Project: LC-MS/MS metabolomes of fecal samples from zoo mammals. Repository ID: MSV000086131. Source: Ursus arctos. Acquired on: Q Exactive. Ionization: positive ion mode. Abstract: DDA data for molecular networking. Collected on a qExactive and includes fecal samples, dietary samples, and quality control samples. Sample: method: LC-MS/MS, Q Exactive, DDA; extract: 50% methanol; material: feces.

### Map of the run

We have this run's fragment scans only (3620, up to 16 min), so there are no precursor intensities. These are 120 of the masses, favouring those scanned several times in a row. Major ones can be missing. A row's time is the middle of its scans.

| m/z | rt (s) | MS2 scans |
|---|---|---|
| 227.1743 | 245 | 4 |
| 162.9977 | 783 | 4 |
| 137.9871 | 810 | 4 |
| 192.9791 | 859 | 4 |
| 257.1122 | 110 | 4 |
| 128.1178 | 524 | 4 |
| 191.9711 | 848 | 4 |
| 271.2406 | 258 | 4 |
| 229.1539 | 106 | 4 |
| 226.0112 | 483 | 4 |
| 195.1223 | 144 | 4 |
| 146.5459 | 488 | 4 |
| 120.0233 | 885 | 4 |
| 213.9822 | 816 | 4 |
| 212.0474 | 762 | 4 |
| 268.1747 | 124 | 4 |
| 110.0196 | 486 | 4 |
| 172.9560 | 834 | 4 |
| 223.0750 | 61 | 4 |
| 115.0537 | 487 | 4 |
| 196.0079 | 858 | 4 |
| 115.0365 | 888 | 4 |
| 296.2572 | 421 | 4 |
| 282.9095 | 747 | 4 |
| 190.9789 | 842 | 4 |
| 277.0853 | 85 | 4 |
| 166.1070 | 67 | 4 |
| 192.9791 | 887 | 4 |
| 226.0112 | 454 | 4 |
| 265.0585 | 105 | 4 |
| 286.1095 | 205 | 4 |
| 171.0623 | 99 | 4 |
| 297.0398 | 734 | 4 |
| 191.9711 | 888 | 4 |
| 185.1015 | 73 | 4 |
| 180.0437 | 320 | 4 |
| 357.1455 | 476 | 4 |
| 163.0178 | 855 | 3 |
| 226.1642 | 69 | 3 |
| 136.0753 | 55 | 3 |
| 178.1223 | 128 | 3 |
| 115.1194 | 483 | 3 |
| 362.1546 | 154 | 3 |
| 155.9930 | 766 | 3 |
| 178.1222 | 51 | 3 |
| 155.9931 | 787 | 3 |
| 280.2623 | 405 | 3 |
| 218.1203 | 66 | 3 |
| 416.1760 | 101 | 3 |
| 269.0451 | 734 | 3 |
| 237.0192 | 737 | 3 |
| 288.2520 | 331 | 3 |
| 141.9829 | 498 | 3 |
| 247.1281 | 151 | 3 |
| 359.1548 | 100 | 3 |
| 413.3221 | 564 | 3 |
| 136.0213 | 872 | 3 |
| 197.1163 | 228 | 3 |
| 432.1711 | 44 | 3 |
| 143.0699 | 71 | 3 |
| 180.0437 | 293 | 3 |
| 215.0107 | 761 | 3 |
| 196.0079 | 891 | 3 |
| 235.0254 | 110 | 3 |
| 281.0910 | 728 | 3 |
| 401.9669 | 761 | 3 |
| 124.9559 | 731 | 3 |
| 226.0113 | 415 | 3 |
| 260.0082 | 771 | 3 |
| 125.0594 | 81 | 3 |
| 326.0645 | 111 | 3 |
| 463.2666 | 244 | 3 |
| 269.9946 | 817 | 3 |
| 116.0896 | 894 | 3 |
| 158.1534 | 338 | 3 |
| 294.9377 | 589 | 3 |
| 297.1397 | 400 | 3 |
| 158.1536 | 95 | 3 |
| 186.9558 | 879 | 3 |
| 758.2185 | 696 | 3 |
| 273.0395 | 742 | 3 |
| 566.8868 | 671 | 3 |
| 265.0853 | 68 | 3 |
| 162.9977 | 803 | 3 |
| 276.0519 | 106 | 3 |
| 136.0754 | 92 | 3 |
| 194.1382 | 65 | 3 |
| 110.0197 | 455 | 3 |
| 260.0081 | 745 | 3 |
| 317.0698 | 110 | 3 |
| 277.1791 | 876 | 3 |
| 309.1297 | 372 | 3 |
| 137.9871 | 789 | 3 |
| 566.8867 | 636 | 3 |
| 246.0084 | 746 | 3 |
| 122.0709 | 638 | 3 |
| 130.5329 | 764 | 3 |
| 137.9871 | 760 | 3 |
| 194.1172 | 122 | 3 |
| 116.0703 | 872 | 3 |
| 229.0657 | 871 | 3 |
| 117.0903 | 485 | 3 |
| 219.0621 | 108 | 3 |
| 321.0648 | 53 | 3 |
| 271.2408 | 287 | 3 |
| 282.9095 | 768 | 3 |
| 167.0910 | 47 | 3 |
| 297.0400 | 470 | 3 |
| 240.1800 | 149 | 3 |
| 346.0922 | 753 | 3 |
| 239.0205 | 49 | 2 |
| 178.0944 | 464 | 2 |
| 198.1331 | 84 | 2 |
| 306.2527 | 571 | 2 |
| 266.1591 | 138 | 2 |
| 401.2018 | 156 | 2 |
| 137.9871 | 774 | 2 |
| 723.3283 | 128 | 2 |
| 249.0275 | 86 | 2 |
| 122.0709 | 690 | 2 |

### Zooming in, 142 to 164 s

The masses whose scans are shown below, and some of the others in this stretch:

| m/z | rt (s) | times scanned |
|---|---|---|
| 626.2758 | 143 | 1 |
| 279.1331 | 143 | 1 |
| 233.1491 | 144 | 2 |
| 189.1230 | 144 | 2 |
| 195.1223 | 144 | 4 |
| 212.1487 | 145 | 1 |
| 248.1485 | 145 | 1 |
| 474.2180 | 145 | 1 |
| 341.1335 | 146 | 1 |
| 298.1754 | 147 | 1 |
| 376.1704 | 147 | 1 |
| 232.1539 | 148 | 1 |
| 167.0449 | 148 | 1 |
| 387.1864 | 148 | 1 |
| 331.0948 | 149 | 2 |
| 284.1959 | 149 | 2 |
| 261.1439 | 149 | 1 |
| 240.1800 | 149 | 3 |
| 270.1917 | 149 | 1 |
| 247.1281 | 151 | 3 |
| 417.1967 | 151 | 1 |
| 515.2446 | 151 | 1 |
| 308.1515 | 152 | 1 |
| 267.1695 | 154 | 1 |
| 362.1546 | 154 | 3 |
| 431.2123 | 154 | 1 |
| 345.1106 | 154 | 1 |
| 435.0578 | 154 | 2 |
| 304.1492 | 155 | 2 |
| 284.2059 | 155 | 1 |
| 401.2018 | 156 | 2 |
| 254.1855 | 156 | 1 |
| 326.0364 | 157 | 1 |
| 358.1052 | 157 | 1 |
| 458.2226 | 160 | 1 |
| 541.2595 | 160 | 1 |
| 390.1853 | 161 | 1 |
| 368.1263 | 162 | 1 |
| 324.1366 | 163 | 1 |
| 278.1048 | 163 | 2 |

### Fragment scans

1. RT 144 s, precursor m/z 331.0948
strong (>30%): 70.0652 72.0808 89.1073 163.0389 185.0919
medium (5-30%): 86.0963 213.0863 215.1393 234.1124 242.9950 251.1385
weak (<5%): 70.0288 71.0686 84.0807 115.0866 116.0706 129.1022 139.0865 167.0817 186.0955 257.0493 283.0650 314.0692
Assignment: Ion C13H19N2O6S+, likely [M+H]+ of C13H18N2O6S; structure open. (p = 0.96). Likely class: Organic sulfuric acids and derivatives.
Ranked candidates for C13H18N2O6S [M+H]+:
NCCCCN=C(O)C=Cc1ccc(O)c(OS(=O)(=O)O)c1: 0.27
something else: 0.73
Peak assignments:
70.0652 = C4H8N+
72.0808 = C4H10N+
84.0807 = C5H10N+
86.0963 = C5H12N+
89.1073 = C4H13N2+
116.0706 = C5H10NO2+
129.1022 = C6H13N2O+
163.0389 = C9H7O3+ (loss of C4H12N2O3S)
185.0919 = C8H13N2O3+ (loss of C5H6O3S)
213.0863 = C9H13N2O4+ (loss of C4H6O2S)
215.1393 = C10H19N2O3+ (loss of C3O3S)
234.1124 = C13H16NO3+ (loss of H3NO3S)
242.9950 = C9H7O6S+ (loss of C4H12N2)
251.1385 = C13H19N2O3+ (loss of SO3)

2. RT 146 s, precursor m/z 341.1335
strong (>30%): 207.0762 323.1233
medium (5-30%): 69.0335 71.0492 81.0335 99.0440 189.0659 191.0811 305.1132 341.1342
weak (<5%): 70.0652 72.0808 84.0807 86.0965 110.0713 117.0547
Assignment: Ion formula probably C15H21N2O7+. (p = 0.57).
Ranked candidates for C15H20N2O7 [M+H]+:
Cc1cc2[nH]c(=O)c(=O)n(CC(O)C(O)C(O)CO)c2cc1CO (in silico): 0.12
something else: 0.88
Peak assignments:
69.0335 = C4H5O+
70.0652 = C4H8N+
71.0492 = C4H7O+
81.0335 = C5H5O+
99.0440 = C5H7O2+
189.0659 = C10H9N2O2+ (loss of C5H12O5)
191.0811 = C10H11N2O2+ (loss of C5H10O5)
207.0762 = C10H11N2O3+ (loss of C5H10O4)
305.1132 = C15H17N2O5+ (loss of 2 H2O)
323.1233 = C15H19N2O6+ (loss of H2O)
341.1342 = C15H21N2O7+ (precursor)

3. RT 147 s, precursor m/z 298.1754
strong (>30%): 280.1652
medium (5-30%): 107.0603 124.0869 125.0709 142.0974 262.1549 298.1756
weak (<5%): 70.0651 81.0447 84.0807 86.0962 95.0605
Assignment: Ion C14H24N3O4+, likely [M+H]+ of C14H23N3O4; structure open. (p = 0.93).
Ranked candidates for C14H23N3O4 [M+H]+:
O=C(O)CCCCCCC(=O)NC(CO)Cc1cnc[nH]1 (in silico): 0.20
something else: 0.80
Peak assignments:
70.0651 = C4H8N+
81.0447 = C4H5N2+
107.0603 = C6H7N2+ (loss of C8H17NO4)
124.0869 = C6H10N3+ (loss of C8H14O4)
125.0709 = C6H9N2O+ (loss of C8H15NO3)
142.0974 = C6H12N3O+ (loss of C8H12O3)
262.1549 = C14H20N3O2+ (loss of 2 H2O)
280.1652 = C14H22N3O3+ (loss of H2O)
298.1756 = C14H24N3O4+ (precursor)

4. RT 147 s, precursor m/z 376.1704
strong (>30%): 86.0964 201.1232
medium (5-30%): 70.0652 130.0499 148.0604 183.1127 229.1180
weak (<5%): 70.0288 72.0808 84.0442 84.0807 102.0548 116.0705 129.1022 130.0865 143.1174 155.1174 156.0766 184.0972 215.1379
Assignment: Ion C15H26N3O8+, likely [M+H]+ of C15H25N3O8; structure open. (p = 0.98).
Ranked candidates for C15H25N3O8 [M+H]+:
Asp-Ile-Glu, CCC(C)C(NC(=O)C(N)CC(=O)O)C(=O)NC(CCC(=O)O)C(=O)O: 0.07
Asp-Leu-Glu, CC(C)CC(NC(=O)C(N)CC(=O)O)C(=O)NC(CCC(=O)O)C(=O)O: 0.05
something else: 0.88
Peak assignments:
70.0652 = C4H8N+
84.0807 = C5H10N+
86.0964 = C5H12N+
130.0499 = C5H8NO3+
148.0604 = C5H10NO4+
155.1174 = C8H15N2O+
183.1127 = C9H15N2O2+ (loss of C6H11NO6)
201.1232 = C9H17N2O3+ (loss of C6H9NO5)
229.1180 = C10H17N2O4+ (loss of C5H9NO4)

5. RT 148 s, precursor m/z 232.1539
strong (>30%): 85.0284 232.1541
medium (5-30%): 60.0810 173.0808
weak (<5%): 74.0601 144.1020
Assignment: CAR 4:0, C11H22NO4, [M]+ (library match).
Peak assignments:
60.0810 = C3H10N+ (loss of C8H12O4)
85.0284 = C4H5O2+ (loss of C7H17NO2)
144.1020 = C7H14NO2+ (loss of C4H8O2)
173.0808 = C8H13O4+ (loss of C3H9N)
232.1541 = C11H22NO4+ (precursor)

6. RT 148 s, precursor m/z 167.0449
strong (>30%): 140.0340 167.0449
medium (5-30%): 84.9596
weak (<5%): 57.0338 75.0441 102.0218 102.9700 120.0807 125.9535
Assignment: Ion C7H7N2O3+, likely [M+H]+ of C7H6N2O3; structure open. (p = 0.97). Likely class: Pyridines and derivatives.
Ranked candidates for C7H6N2O3 [M+H]+:
6-carbamoylpyridine-2-carboxylic acid, NC(=O)c1cccc(C(=O)O)n1: 0.12
2-carbamoylpyridine-4-carboxylic acid, NC(=O)c1cc(C(=O)O)ccn1: 0.08
something else: 0.80
Peak assignments:
140.0340 = C6H6NO3+ (loss of HCN)
167.0449 = C7H7N2O3+ (precursor)

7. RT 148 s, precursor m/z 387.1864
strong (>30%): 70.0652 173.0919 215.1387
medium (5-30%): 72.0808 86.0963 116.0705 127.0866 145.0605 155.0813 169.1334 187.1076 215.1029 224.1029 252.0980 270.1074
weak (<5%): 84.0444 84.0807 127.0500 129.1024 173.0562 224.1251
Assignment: Ion C16H27N4O7+, likely [M+H]+ of C16H26N4O7; structure open. (p = 0.96).
Ranked candidates for C16H26N4O7 [M+H]+:
CC(C)C(NC(=O)C1CCCN1C(=O)CNC(=O)C(N)CC(=O)O)C(=O)O (in silico): 0.19
something else: 0.81
Peak assignments:
70.0652 = C4H8N+
72.0808 = C4H10N+
84.0807 = C5H10N+
86.0963 = C5H12N+
116.0705 = C5H10NO2+
127.0866 = C6H11N2O+
145.0605 = C5H9N2O3+
155.0813 = C7H11N2O2+
169.1334 = C9H17N2O+
173.0562 = C6H9N2O4+
173.0919 = C7H13N2O3+
187.1076 = C8H15N2O3+
215.1029 = C9H15N2O4+ (loss of C7H12N2O3)
215.1387 = C10H19N2O3+ (loss of C6H8N2O4)
224.1029 = C10H14N3O3+ (loss of C6H13NO4)
252.0980 = C11H14N3O4+ (loss of C5H13NO3)
270.1074 = C11H16N3O5+ (loss of C5H11NO2)

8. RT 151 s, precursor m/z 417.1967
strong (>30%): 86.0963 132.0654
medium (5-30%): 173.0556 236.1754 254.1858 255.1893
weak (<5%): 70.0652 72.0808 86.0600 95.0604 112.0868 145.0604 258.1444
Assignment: Ion C17H29N4O8+, likely [M+H]+ of C17H28N4O8; structure open. (p = 0.96).
Ranked candidates for C17H28N4O8 [M+H]+:
CCC(C)C(NC(=O)C(CC(=O)O)NC(=O)CN)C(=O)N1CC(O)CC1C(=O)O (in silico): 0.15
CC(C)CC(NC(=O)C(CC(=O)O)NC(=O)CN)C(=O)N1CC(O)CC1C(=O)O (in silico): 0.04
something else: 0.81
Peak assignments:
72.0808 = C4H10N+
86.0600 = C4H8NO+
86.0963 = C5H12N+
132.0654 = C5H10NO3+
173.0556 = C6H9N2O4+
236.1754 = C13H22N3O+ (loss of C4H7NO7)
254.1858 = C13H24N3O2+ (loss of C4H5NO6)
258.1444 = C11H20N3O4+ (loss of C6H9NO4)

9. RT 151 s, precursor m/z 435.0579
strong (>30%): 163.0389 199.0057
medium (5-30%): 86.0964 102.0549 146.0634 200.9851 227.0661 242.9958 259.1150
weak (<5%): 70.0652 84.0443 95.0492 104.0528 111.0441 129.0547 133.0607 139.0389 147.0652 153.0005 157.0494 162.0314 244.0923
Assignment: Ion C16H19O12S+, likely [M+H]+ of C16H18O12S; structure open. (p = 0.93).
Peak assignments:
129.0547 = C6H9O3+
163.0389 = C9H7O3+
199.0057 = C8H7O4S+
200.9851 = C7H5O5S+
242.9958 = C9H7O6S+ (loss of C7H12O6)

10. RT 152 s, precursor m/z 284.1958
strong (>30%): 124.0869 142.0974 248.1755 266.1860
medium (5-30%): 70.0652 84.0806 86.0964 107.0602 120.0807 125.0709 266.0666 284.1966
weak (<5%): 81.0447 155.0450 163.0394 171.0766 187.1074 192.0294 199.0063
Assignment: Ion C14H26N3O3+, likely [M+H]+ of C14H25N3O3; structure open. (p = 0.95).
Ranked candidates for C14H25N3O3 [M+H]+:
CCCCCC(O)CC(=O)NC(CO)Cc1cnc[nH]1 (in silico): 0.07
CCC(O)CCCCC(=O)NC(CO)Cc1cnc[nH]1 (in silico): 0.03
O=C(CCCCCCCO)NC(CO)Cc1cnc[nH]1 (in silico): 0.03
something else: 0.87
Peak assignments:
70.0652 = C4H8N+
84.0806 = C5H10N+
86.0964 = C5H12N+ (loss of C9H14N2O3)
107.0602 = C6H7N2+ (loss of C8H19NO3)
120.0807 = C8H10N+ (loss of C6H16N2O3)
124.0869 = C6H10N3+ (loss of C8H16O3)
125.0709 = C6H9N2O+ (loss of C8H17NO2)
142.0974 = C6H12N3O+ (loss of C8H14O2)
171.0766 = C7H11N2O3+ (loss of C7H15N)
248.1755 = C14H22N3O+ (loss of 2 H2O)
266.1860 = C14H24N3O2+ (loss of H2O)
284.1966 = C14H26N3O3+ (precursor)

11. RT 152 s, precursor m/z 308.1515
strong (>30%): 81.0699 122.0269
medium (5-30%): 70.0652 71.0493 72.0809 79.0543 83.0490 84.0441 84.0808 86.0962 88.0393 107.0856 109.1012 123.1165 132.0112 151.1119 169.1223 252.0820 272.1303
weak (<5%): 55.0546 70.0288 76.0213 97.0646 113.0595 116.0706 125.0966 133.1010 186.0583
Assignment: Formula candidates: C13H26NO5S+, score 0.85. The first would be C13H25NO5S as [M+H]+. Assuming C13H26NO5S+: fragment formulas: 272.1303 C13H22NO3S+, 169.1223 C10H17O2+, 151.1119 C10H15O+, 132.0112 C4H6NO2S+, 123.1165 C9H15+, 122.0269 C3H8NO2S+, 116.0706 C5H10NO2+, 109.1012 C8H13+, 107.0856 C8H11+, 88.0393 C3H6NO2+, 86.0962 C5H12N+, 84.0808 C5H10N+, 84.0441 C4H6NO+, 83.0490 C5H7O+, 81.0699 C6H9+, 79.0543 C6H7+, 76.0213 C2H6NS+, 72.0809 C4H10N+, 71.0493 C4H7O+, 70.0652 C4H8N+, 55.0546 C4H7+.

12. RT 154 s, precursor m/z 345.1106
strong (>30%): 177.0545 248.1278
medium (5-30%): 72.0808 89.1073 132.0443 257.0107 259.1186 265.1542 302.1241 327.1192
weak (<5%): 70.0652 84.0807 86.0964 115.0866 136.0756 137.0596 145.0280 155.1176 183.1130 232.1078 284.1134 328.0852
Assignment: Ion C14H21N2O6S+, likely [M+H]+ of C14H20N2O6S; structure open. (p = 0.97).
Ranked candidates for C14H20N2O6S [M+H]+:
COc1cc(C=CC(O)=NCCCCN)ccc1OS(=O)(=O)O: 0.45
something else: 0.55
Peak assignments:
70.0652 = C4H8N+
72.0808 = C4H10N+
86.0964 = C5H12N+
89.1073 = C4H13N2+
132.0443 = C8H6NO+
136.0756 = C8H10NO+
145.0280 = C9H5O2+
155.1176 = C8H15N2O+ (loss of C6H6O5S)
177.0545 = C10H9O3+ (loss of C4H12N2O3S)
183.1130 = C9H15N2O2+ (loss of C5H6O4S)
248.1278 = C14H18NO3+ (loss of H3NO3S)
257.0107 = C10H9O6S+ (loss of C4H12N2)
265.1542 = C14H21N2O3+ (loss of SO3)
284.1134 = C13H18NO6+ (loss of CH3NS)
328.0852 = C14H18NO6S+ (loss of NH3)

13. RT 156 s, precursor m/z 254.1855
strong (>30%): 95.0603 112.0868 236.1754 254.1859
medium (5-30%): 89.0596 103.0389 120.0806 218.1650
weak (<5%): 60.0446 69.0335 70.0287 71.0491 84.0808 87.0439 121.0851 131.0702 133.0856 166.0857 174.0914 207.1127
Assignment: Ion C13H24N3O2+, likely [M+H]+ of C13H23N3O2; structure open. (p = 0.95).
Ranked candidates for C13H23N3O2 [M+H]+:
CCCCCC(O)CC(=O)NCCc1cnc[nH]1 (in silico): 0.14
something else: 0.86
Peak assignments:
69.0335 = C4H5O+ (loss of C9H19N3O)
70.0287 = C3H4NO+ (loss of C10H20N2O)
87.0439 = C4H7O2+ (loss of C9H17N3)
95.0603 = C5H7N2+ (loss of C8H17NO2)
112.0868 = C5H10N3+ (loss of C8H14O2)
120.0806 = C8H10N+ (loss of C5H14N2O2)
166.0857 = C9H12NO2+ (loss of C4H12N2)
218.1650 = C13H20N3+ (loss of 2 H2O)
236.1754 = C13H22N3O+ (loss of H2O)
254.1859 = C13H24N3O2+ (precursor)

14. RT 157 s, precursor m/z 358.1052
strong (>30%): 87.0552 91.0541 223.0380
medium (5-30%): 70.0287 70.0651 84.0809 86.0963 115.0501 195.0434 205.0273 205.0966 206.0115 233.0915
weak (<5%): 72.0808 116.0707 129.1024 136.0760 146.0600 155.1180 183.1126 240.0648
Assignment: Ion C14H20N3O6S+, likely [M+H]+ of C14H19N3O6S; structure open. (p = 0.99).
Ranked candidates for C14H19N3O6S [M+H]+:
NC(=O)CC(NC(=O)Cc1ccccc1)C(=O)NCCS(=O)(=O)O (in silico): 0.23
something else: 0.77
Peak assignments:
70.0287 = C3H4NO+
70.0651 = C4H8N+
84.0809 = C5H10N+
86.0963 = C5H12N+
87.0552 = C3H7N2O+
91.0541 = C7H7+
115.0501 = C4H7N2O2+
116.0707 = C5H10NO2+
136.0760 = C8H10NO+
146.0600 = C9H8NO+
183.1126 = C9H15N2O2+ (loss of C5H5NO4S)
205.0273 = C6H9N2O4S+ (loss of C8H11NO2)
205.0966 = C11H13N2O2+ (loss of C3H7NO4S)
206.0115 = C6H8NO5S+ (loss of C8H12N2O)
223.0380 = C6H11N2O5S+ (loss of C8H9NO)
233.0915 = C12H13N2O3+ (loss of C2H7NO3S)

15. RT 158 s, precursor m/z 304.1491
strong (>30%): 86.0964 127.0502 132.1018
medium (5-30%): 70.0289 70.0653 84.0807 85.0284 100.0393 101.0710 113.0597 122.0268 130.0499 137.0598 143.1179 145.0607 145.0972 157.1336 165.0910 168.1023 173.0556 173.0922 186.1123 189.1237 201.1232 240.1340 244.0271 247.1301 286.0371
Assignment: Ion C12H22N3O6+, likely [M+H]+ of C12H21N3O6; structure open. (p = 0.89).
Peak assignments:
70.0289 = C3H4NO+
70.0653 = C4H8N+
84.0807 = C5H10N+
85.0284 = C4H5O2+
86.0964 = C5H12N+
100.0393 = C4H6NO2+
101.0710 = C4H9N2O+
113.0597 = C6H9O2+ (loss of C6H13N3O4)
127.0502 = C5H7N2O2+ (loss of C7H15NO4)
130.0499 = C5H8NO3+ (loss of C7H14N2O3)
132.1018 = C6H14NO2+ (loss of C6H8N2O4)
137.0598 = C8H9O2+ (loss of C4H13N3O4)
143.1179 = C7H15N2O+ (loss of C5H7NO5)
145.0607 = C5H9N2O3+ (loss of C7H13NO3)
145.0972 = C6H13N2O2+ (loss of C6H9NO4)
157.1336 = C8H17N2O+ (loss of C4H5NO5)
165.0910 = C10H13O2+ (loss of C2H9N3O4)
168.1023 = C9H14NO2+ (loss of C3H8N2O4)
173.0556 = C6H9N2O4+ (loss of C6H13NO2)
173.0922 = C7H13N2O3+ (loss of C5H9NO3)
186.1123 = C9H16NO3+ (loss of C3H6N2O3)
189.1237 = C8H17N2O3+ (loss of C4H5NO3)
201.1232 = C9H17N2O3+ (loss of C3H5NO3)
240.1340 = C11H18N3O3+ (loss of CH2O2 + H2O)

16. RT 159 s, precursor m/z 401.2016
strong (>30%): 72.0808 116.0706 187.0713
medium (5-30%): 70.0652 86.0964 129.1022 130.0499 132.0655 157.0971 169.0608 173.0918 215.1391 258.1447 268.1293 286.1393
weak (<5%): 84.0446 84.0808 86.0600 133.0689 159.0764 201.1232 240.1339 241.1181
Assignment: Ion C17H29N4O7+, likely [M+H]+ of C17H28N4O7; structure open. (p = 0.93).
Ranked candidates for C17H28N4O7 [M+H]+:
CC(C)C(NC(=O)CNC(=O)C(N)CCC(=O)O)C(=O)N1CCCC1C(=O)O (in silico): 0.16
something else: 0.84
Peak assignments:
70.0652 = C4H8N+
72.0808 = C4H10N+
86.0964 = C5H12N+
116.0706 = C5H10NO2+
129.1022 = C6H13N2O+
130.0499 = C5H8NO3+
132.0655 = C5H10NO3+
157.0971 = C7H13N2O2+
169.0608 = C7H9N2O3+
173.0918 = C7H13N2O3+
187.0713 = C7H11N2O4+
215.1391 = C10H19N2O3+ (loss of C7H10N2O4)
258.1447 = C11H20N3O4+ (loss of C6H9NO3)
268.1293 = C12H18N3O4+ (loss of C5H11NO3)
286.1393 = C12H20N3O5+ (loss of C5H9NO2)

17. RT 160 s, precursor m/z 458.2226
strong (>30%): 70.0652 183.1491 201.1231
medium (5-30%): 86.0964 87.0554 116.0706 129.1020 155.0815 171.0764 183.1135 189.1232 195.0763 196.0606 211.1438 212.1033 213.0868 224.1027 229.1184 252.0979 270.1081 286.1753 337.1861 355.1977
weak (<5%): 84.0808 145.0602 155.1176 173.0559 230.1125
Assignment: Ion C19H32N5O8+, likely [M+H]+ of C19H31N5O8; structure open. (p = 0.94).
Peak assignments:
70.0652 = C4H8N+
84.0808 = C5H10N+
86.0964 = C5H12N+
87.0554 = C3H7N2O+
116.0706 = C5H10NO2+
129.1020 = C6H13N2O+
145.0602 = C5H9N2O3+
155.0815 = C7H11N2O2+
155.1176 = C8H15N2O+
171.0764 = C7H11N2O3+
173.0559 = C6H9N2O4+
183.1135 = C9H15N2O2+
183.1491 = C10H19N2O+
189.1232 = C8H17N2O3+
195.0763 = C9H11N2O3+
196.0606 = C9H10NO4+
201.1231 = C9H17N2O3+
211.1438 = C11H19N2O2+
212.1033 = C9H14N3O3+
213.0868 = C9H13N2O4+
224.1027 = C10H14N3O3+
229.1184 = C10H17N2O4+
230.1125 = C9H16N3O4+
252.0979 = C11H14N3O4+
270.1081 = C11H16N3O5+ (loss of C8H16N2O3)
286.1753 = C13H24N3O4+ (loss of C6H8N2O4)
355.1977 = C16H27N4O5+ (loss of C3H5NO3)

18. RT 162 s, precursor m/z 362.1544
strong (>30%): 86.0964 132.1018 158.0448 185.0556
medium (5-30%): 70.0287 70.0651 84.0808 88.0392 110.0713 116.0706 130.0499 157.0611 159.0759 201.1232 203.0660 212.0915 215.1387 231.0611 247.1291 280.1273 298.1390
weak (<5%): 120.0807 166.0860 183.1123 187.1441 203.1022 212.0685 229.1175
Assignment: Ion C14H24N3O8+, likely [M+H]+ of C14H23N3O8; structure open. (p = 0.98).
Ranked candidates for C14H23N3O8 [M+H]+:
Asp-Asp-Leu, CC(C)CC(NC(=O)C(CC(=O)O)NC(=O)C(N)CC(=O)O)C(=O)O: 0.14
Asp-Asp-Ile, CCC(C)C(NC(=O)C(CC(=O)O)NC(=O)C(N)CC(=O)O)C(=O)O: 0.13
something else: 0.73
Peak assignments:
70.0287 = C3H4NO+
70.0651 = C4H8N+
84.0808 = C5H10N+
86.0964 = C5H12N+
88.0392 = C3H6NO2+
110.0713 = C5H8N3+
116.0706 = C5H10NO2+
120.0807 = C8H10N+
130.0499 = C5H8NO3+
132.1018 = C6H14NO2+
157.0611 = C6H9N2O3+
158.0448 = C6H8NO4+
159.0759 = C6H11N2O3+
166.0860 = C9H12NO2+ (loss of C5H12N2O6)
183.1123 = C9H15N2O2+ (loss of C5H9NO6)
185.0556 = C7H9N2O4+ (loss of C7H15NO4)
187.1441 = C9H19N2O2+ (loss of C5H5NO6)
201.1232 = C9H17N2O3+ (loss of C5H7NO5)
203.0660 = C7H11N2O5+ (loss of C7H13NO3)
203.1022 = C8H15N2O4+ (loss of C6H9NO4)
212.0915 = C10H14NO4+ (loss of C4H10N2O4)
215.1387 = C10H19N2O3+ (loss of C4H5NO5)
229.1175 = C10H17N2O4+ (loss of C4H7NO4)
231.0611 = C8H11N2O6+ (loss of C6H13NO2)
247.1291 = C10H19N2O5+ (loss of C4H5NO3)
298.1390 = C13H20N3O5+ (loss of CH2O2 + H2O)

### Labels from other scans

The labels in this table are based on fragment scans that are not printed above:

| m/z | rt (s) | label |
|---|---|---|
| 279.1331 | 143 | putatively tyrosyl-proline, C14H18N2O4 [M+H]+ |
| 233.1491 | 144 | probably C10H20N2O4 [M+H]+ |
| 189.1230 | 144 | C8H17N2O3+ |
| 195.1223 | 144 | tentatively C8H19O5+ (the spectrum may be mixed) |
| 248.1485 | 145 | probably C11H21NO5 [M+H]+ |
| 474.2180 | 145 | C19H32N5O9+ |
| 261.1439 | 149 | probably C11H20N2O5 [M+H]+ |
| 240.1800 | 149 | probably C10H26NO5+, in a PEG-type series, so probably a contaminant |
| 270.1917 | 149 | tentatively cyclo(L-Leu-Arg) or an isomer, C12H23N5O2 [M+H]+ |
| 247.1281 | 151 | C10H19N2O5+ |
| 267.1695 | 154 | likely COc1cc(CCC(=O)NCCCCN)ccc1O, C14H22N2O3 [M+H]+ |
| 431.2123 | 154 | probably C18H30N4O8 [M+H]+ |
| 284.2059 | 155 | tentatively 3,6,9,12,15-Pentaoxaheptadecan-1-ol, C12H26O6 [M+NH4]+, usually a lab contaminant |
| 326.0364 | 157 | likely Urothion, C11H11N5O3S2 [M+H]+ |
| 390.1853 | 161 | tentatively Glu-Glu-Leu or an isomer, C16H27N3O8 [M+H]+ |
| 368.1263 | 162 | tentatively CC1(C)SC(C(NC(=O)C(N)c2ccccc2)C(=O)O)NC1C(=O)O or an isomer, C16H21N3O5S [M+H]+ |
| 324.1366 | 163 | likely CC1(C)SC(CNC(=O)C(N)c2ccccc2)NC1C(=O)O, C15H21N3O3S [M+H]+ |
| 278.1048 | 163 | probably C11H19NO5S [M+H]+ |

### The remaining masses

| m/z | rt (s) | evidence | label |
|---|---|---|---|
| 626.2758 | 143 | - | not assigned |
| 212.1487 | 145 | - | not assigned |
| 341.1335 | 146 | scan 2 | tentatively C15H21N2O7+ |
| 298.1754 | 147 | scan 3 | probably C14H23N3O4 [M+H]+ |
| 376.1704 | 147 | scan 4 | probably C15H25N3O8 [M+H]+ |
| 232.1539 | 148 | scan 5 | putatively CAR 4:0, C11H22NO4 [M]+ |
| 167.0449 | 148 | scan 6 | probably C7H6N2O3 [M+H]+ |
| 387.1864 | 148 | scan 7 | probably C16H26N4O7 [M+H]+ |
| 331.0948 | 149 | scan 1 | probably C13H18N2O6S [M+H]+ |
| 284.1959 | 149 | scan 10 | probably C14H25N3O3 [M+H]+ |
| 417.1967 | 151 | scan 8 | probably C17H28N4O8 [M+H]+ |
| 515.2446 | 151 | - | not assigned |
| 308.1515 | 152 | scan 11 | not assigned |
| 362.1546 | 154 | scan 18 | probably C14H23N3O8 [M+H]+ |
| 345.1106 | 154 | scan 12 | probably C14H20N2O6S [M+H]+ |
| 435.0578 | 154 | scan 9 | probably C16H18O12S [M+H]+ |
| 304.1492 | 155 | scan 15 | probably C12H21N3O6 [M+H]+ |
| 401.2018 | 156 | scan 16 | probably C17H28N4O7 [M+H]+ |
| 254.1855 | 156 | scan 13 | probably C13H23N3O2 [M+H]+ |
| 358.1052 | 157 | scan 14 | probably C14H19N3O6S [M+H]+ |
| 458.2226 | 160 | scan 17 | probably C19H31N5O8 [M+H]+ |
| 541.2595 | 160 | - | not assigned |